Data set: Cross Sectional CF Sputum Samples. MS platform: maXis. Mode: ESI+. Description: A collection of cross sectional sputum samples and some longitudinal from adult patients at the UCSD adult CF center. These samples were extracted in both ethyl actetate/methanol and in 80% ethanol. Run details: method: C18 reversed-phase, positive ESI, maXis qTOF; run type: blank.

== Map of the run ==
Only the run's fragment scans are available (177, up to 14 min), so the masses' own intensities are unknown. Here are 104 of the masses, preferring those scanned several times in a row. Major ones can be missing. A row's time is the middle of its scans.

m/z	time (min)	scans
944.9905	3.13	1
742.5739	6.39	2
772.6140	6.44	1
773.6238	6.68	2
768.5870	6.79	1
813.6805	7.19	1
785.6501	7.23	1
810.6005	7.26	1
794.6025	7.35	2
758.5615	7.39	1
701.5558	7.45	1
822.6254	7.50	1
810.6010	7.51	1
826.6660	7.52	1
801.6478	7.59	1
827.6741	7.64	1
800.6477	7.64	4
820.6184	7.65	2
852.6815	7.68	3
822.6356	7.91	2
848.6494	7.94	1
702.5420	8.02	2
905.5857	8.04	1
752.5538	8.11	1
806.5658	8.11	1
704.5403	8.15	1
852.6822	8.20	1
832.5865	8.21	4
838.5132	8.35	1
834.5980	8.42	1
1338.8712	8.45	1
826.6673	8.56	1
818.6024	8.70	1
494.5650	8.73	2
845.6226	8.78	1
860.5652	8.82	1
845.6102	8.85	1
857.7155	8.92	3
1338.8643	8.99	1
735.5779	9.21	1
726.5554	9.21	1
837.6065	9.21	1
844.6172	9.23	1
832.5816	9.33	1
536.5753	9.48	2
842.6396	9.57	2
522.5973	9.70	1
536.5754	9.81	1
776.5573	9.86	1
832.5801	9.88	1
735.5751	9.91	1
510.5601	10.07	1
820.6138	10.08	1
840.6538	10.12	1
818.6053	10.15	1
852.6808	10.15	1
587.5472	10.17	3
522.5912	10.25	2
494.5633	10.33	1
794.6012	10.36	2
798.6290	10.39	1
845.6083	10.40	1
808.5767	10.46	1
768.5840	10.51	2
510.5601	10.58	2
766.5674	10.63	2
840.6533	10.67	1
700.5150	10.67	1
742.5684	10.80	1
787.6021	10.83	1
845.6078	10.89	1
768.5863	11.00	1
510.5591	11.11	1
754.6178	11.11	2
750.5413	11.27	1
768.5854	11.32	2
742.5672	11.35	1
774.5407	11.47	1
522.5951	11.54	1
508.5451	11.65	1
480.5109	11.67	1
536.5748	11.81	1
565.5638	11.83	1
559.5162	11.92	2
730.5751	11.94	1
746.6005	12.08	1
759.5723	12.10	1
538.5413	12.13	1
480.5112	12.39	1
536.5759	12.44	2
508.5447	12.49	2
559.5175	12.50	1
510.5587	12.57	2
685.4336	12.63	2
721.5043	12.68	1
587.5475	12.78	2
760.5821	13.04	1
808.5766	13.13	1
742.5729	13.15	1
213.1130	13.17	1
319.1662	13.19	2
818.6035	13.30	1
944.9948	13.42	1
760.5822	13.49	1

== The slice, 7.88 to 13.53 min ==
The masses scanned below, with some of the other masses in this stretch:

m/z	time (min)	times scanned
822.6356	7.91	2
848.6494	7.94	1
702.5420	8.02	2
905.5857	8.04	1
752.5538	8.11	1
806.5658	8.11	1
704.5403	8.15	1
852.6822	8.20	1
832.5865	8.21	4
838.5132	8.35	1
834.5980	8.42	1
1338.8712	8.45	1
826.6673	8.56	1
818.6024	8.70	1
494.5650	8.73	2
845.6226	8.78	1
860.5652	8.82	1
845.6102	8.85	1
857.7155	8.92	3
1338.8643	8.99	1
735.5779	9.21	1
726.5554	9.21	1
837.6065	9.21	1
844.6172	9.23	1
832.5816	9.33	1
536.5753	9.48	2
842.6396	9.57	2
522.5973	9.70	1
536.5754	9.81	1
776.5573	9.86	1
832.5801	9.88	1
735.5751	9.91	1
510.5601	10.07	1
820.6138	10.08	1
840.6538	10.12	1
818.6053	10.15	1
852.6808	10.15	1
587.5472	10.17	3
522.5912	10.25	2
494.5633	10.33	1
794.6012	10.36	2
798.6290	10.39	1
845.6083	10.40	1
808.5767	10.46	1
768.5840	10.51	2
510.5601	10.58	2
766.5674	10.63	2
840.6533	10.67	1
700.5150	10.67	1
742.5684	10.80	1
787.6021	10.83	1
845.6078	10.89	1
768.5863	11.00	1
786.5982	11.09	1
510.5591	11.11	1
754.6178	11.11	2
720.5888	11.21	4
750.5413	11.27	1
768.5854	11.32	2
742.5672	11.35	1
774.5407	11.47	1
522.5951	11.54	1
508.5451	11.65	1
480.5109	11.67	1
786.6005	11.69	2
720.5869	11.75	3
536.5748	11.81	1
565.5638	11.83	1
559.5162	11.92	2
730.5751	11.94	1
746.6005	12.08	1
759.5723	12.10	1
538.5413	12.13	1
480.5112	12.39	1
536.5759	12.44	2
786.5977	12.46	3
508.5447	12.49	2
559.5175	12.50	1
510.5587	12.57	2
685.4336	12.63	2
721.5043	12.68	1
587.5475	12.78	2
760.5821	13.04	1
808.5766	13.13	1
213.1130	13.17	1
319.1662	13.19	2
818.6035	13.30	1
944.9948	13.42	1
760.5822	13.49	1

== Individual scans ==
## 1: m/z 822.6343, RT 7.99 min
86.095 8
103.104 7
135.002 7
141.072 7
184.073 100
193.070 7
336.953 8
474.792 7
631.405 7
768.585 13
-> Lipid PC O-40:5 (C48H88NO7P, [M+H]+); chains and positions are not fixed.
Peaks: 768.585 = C44H83NO7P+ loss of C4H6

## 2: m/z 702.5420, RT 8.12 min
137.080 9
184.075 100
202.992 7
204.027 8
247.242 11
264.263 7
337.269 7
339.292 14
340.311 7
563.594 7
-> Tentative composition C39H77NO7P+. Likely class: Glycerophospholipids.
Peaks: 339.292 = C24H37N+•; 247.242 = C18H31+; 204.027 = C3H11NO7P+; 137.080 = C5H13O4+

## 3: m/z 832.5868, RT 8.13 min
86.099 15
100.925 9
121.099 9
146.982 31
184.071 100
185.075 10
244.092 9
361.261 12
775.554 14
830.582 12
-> Tentative composition C48H83NO8P+.

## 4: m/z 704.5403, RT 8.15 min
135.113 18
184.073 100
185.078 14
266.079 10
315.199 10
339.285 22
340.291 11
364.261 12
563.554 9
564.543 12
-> Tentative composition C39H77NO7P+. The selected precursor is its M+2 isotope peak.

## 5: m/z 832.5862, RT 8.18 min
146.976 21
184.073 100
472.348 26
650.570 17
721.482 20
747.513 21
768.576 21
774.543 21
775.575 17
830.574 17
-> Tentative composition C48H83NO8P+.
Peaks: 774.543 = C45H77NO7P+ loss of C3H6O; 747.513 = C47H72O5P+; 721.482 = C41H70O8P+ loss of C7H13N

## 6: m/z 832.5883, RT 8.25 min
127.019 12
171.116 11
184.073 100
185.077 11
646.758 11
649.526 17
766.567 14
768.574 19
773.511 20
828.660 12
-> A weak lead: PC 40:7, C48H82NO8P, [M+H]+. This scan alone may not settle the call.
Peaks: 773.511 = C45H74O8P+ loss of C3H9N; 171.116 = C13H15+

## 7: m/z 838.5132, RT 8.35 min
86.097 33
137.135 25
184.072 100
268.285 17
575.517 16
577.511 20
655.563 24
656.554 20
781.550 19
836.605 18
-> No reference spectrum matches. No formula scored well. By mass alone: 86.097 C5H12N+.

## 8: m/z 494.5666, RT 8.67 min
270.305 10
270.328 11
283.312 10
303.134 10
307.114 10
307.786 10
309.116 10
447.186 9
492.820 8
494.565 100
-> Tentative composition C34H72N+. This scan alone may not settle the call.

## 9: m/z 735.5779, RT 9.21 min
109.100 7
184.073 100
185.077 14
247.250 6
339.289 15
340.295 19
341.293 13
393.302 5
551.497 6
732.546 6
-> A weak lead: SM 38:4;O2, C43H81N2O6P, [M+H-H2O]+.
Peaks: 341.293 = C23H37N2+; 109.100 = C8H13+

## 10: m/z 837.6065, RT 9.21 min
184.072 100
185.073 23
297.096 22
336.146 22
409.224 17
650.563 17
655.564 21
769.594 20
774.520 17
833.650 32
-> Tentative composition C47H86N2O8P+.
Peaks: 769.594 = C44H84NO7P+•; 650.563 = C40H77NO3P+ loss of C7H9NO5

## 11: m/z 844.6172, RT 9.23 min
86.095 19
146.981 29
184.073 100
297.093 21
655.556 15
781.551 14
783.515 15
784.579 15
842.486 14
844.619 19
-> Ion formula C48H88NNaO7P+; adduct and structure open. Likely class: Glycerophospholipids. This ion alone may not settle the call.
Peaks: 844.619 = precursor; 784.579 = C46H82NaO6P+•; 146.981 = C2H5NaO4P+

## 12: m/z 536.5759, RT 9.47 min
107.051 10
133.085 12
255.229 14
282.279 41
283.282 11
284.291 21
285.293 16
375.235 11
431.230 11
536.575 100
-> Tentative composition C36H74NO+.

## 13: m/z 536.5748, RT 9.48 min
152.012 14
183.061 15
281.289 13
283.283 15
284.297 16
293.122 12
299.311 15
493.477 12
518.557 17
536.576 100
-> Tentative composition C36H74NO+. This scan alone may not settle the call.

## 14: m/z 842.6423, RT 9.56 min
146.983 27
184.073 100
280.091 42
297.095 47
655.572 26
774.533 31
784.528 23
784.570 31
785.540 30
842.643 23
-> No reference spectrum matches. No formula scored well.

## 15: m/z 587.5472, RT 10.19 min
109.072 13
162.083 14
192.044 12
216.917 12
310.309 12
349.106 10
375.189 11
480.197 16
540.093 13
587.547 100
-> Tentative composition C36H72N2NaO2+. This ion alone may not settle the call.

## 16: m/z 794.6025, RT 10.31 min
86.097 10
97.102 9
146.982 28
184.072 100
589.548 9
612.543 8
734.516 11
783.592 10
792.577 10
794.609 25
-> C46H85NO7P+; most likely C46H84NO7P as [M+H]+. No structure assigned. Likely class: Glycerophospholipids.
Peaks: 794.609 = precursor; 97.102 = C7H13+; 86.097 = C5H12N+

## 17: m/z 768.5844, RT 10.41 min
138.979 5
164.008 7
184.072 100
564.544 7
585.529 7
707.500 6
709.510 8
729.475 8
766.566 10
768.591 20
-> A weak lead: PC O-36:4, C44H82NO7P, [M+H]+.
Peaks: 768.591 = precursor; 138.979 = C2H4O5P+

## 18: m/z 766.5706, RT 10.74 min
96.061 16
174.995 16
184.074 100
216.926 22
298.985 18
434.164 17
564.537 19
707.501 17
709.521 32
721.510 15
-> Tentative composition C44H81NO7P+. This scan alone may not settle the call.

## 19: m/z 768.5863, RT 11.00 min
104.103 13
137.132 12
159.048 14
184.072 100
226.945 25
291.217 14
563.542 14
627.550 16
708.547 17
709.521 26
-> Tentative composition C44H83NO7P+. This scan alone may not settle the call.
Peaks: 709.521 = C41H74O7P+ loss of C3H9N; 708.547 = C42H77O6P+•; 137.132 = C10H17+

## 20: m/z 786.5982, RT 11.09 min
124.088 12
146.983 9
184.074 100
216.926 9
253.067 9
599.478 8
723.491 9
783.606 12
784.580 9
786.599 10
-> Ion formula C44H85NO8P+; adduct and structure open. Likely class: Glycerophospholipids.
Peaks: 786.599 = precursor; 599.478 = C35H68O5P+ loss of C9H17NO3

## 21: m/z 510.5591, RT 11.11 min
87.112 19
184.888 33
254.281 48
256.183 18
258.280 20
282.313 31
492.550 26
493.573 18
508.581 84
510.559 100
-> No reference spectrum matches. No formula scored well. Neutral losses: H2O to 492.550.

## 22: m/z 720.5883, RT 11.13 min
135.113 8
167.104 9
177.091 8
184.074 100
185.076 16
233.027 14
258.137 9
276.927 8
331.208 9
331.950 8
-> ether phosphatidylcholine; PC O-32:0; C40H82NO7P; [M+H]+.
Peaks: 177.091 = C11H13O2+

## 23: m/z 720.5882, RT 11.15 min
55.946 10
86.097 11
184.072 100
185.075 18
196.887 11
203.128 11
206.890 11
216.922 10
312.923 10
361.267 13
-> [M+H]+ of PC O-32:0, C40H82NO7P (rule-based lipid annotation).
Peaks: 203.128 = C10H19O4+; 86.097 = C5H12N+

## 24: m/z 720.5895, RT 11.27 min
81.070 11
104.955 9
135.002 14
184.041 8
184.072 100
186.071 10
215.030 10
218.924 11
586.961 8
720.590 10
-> Level 3: PC O-32:0 | C40H82NO7P | [M+H]+.
Peaks: 720.590 = precursor; 81.070 = C6H9+

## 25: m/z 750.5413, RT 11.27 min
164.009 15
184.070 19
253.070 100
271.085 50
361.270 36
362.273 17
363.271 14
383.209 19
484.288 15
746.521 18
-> Tentative composition C43H77NO7P+.

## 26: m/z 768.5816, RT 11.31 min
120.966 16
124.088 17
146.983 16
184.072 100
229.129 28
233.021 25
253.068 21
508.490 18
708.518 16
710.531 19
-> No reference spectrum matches. No formula scored well.

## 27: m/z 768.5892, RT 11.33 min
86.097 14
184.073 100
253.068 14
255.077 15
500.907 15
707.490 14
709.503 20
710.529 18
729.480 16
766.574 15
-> ether phosphatidylcholine; PC O-36:4; C44H82NO7P; [M+H]+.
Peaks: 710.529 = C41H75O7P+•; 255.077 = C12H16O4P+; 86.097 = C5H12N+

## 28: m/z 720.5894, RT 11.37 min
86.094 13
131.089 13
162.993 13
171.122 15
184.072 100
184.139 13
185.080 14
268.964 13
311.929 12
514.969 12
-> Lipid: PC O-32:0 (C40H82NO7P, [M+H]+).

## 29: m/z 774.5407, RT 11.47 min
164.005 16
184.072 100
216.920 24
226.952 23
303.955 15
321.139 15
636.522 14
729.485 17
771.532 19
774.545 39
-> Tentative composition C45H77NO7P+.

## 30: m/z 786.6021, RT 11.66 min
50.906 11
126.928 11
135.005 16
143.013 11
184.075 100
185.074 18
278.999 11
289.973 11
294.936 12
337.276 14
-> phosphatidylcholine; PC 36:2; C44H84NO8P; [M+H]+.

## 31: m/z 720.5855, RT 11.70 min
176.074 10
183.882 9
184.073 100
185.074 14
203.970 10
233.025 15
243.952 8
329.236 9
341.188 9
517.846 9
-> Lipid: PC O-32:0 (C40H82NO7P, [M+H]+).

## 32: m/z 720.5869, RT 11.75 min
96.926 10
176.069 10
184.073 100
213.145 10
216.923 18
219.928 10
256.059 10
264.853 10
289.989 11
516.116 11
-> ether phosphatidylcholine; PC O-32:0; C40H82NO7P; [M+H]+.

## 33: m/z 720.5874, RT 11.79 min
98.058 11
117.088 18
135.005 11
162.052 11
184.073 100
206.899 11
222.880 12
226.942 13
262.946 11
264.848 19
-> [M+H]+ of PC O-32:0, C40H82NO7P (rule-based lipid annotation).

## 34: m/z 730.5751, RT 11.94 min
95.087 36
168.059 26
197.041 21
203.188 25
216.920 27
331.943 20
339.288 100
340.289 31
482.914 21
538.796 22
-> Tentative composition C41H81NO7P+.

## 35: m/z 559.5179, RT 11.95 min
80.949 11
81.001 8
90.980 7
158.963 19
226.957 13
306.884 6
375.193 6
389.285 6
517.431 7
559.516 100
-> Tentative composition C34H68N2NaO2+. This ion alone may not settle the call.

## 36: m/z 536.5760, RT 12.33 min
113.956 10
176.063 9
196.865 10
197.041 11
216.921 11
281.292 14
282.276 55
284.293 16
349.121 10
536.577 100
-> Tentative composition C36H74NO+.

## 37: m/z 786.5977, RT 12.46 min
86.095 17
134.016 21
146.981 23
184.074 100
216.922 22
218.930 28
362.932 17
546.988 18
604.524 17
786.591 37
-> Tentative composition C44H85NO8P+. Some main peaks are unassigned, so the spectrum may be mixed.

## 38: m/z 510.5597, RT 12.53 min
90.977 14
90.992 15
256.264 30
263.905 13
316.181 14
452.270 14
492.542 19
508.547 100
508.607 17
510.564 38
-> Tentative composition C34H72NO+.

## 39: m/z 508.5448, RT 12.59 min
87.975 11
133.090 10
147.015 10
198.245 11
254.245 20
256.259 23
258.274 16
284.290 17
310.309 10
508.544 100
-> Tentative composition C34H70NO+. This scan alone may not settle the call.

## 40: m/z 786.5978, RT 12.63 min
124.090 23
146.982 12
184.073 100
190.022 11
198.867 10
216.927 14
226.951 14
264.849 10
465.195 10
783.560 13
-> Tentative composition C44H85NO8P+.

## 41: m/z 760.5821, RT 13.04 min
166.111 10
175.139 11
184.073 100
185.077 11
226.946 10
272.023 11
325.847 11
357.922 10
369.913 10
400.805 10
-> Fragments are those of a phosphatidylcholine. Mass fits PC 34:1, C42H82NO8P, as [M+H]+.

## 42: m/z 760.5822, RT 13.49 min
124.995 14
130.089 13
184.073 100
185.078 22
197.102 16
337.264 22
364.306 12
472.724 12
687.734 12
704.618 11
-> PC 34:1, C42H82NO8P, [M+H]+; phosphatidylcholine by its class-specific fragments.
Peaks: 364.306 = C19H42NO5+

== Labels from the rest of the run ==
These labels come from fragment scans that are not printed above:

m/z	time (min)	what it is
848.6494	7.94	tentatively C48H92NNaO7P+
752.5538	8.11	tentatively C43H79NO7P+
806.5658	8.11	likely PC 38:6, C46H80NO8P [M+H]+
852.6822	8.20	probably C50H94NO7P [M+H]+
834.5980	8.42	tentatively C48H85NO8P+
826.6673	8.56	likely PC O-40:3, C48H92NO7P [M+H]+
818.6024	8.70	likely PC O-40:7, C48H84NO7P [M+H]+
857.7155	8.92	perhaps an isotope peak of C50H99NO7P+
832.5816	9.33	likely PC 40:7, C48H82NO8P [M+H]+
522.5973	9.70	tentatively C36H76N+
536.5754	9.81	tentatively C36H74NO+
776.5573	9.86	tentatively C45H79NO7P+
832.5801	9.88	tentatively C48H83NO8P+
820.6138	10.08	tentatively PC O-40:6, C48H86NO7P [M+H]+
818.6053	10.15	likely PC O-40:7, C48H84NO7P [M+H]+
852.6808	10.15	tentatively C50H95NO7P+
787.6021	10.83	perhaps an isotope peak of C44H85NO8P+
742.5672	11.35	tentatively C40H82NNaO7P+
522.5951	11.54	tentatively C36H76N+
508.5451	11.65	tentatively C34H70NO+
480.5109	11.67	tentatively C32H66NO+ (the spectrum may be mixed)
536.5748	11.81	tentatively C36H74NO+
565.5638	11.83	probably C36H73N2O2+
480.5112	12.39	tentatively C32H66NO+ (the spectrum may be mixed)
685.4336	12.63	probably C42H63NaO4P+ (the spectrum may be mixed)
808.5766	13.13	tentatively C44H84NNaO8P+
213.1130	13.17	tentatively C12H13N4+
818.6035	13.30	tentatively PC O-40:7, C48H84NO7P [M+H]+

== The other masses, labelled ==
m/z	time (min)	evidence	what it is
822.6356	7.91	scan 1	PC O-40:5, C48H88NO7P [M+H]+
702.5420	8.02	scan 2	tentatively C39H77NO7P+
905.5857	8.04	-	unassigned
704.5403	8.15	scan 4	perhaps an isotope peak of C39H77NO7P+
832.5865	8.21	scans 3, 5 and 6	tentatively PC 40:7, C48H82NO8P [M+H]+
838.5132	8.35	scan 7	unassigned
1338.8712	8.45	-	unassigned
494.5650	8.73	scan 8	tentatively C34H72N+
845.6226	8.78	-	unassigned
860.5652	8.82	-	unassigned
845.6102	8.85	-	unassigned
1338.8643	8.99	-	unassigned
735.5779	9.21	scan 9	tentatively SM 38:4;O2, C43H81N2O6P [M+H-H2O]+
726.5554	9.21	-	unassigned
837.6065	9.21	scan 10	tentatively C47H86N2O8P+
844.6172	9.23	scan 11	probably C48H88NNaO7P+
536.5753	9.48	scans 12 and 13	tentatively C36H74NO+
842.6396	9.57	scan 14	unassigned
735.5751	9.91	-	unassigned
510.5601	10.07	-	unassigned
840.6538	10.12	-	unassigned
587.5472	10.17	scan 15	tentatively C36H72N2NaO2+
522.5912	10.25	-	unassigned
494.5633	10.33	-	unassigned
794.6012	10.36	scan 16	probably C46H84NO7P [M+H]+
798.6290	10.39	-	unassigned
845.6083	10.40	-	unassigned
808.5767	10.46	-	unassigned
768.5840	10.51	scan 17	tentatively PC O-36:4, C44H82NO7P [M+H]+
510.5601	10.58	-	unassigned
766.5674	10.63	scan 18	tentatively C44H81NO7P+
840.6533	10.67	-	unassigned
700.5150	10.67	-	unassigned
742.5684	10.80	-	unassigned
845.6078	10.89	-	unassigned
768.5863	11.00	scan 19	tentatively C44H83NO7P+
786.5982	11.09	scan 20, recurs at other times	C44H85NO8P+ (perhaps background, or a peak's tail)
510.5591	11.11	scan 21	unassigned
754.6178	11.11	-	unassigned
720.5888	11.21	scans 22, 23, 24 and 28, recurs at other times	PC O-32:0, C40H82NO7P [M+H]+ (perhaps background, or a peak's tail)
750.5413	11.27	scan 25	tentatively C43H77NO7P+
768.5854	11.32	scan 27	PC O-36:4, C44H82NO7P [M+H]+
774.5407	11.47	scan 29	tentatively C45H77NO7P+
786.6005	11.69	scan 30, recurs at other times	PC 36:2, C44H84NO8P [M+H]+ (perhaps background, or a peak's tail)
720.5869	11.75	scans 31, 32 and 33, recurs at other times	PC O-32:0, C40H82NO7P [M+H]+ (perhaps background, or a peak's tail)
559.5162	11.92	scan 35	tentatively C34H68N2NaO2+
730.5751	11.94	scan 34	tentatively C41H81NO7P+
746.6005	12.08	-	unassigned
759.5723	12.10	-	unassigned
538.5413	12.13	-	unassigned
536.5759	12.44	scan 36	tentatively C36H74NO+
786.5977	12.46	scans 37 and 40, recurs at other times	tentatively C44H85NO8P+ (the spectrum may be mixed) (perhaps background, or a peak's tail)
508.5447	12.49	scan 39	tentatively C34H70NO+
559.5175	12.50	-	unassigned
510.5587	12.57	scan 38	tentatively C34H72NO+
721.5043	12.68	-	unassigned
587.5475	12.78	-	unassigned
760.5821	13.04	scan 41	PC 34:1, C42H82NO8P [M+H]+
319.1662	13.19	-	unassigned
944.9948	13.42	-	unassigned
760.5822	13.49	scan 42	PC 34:1, C42H82NO8P [M+H]+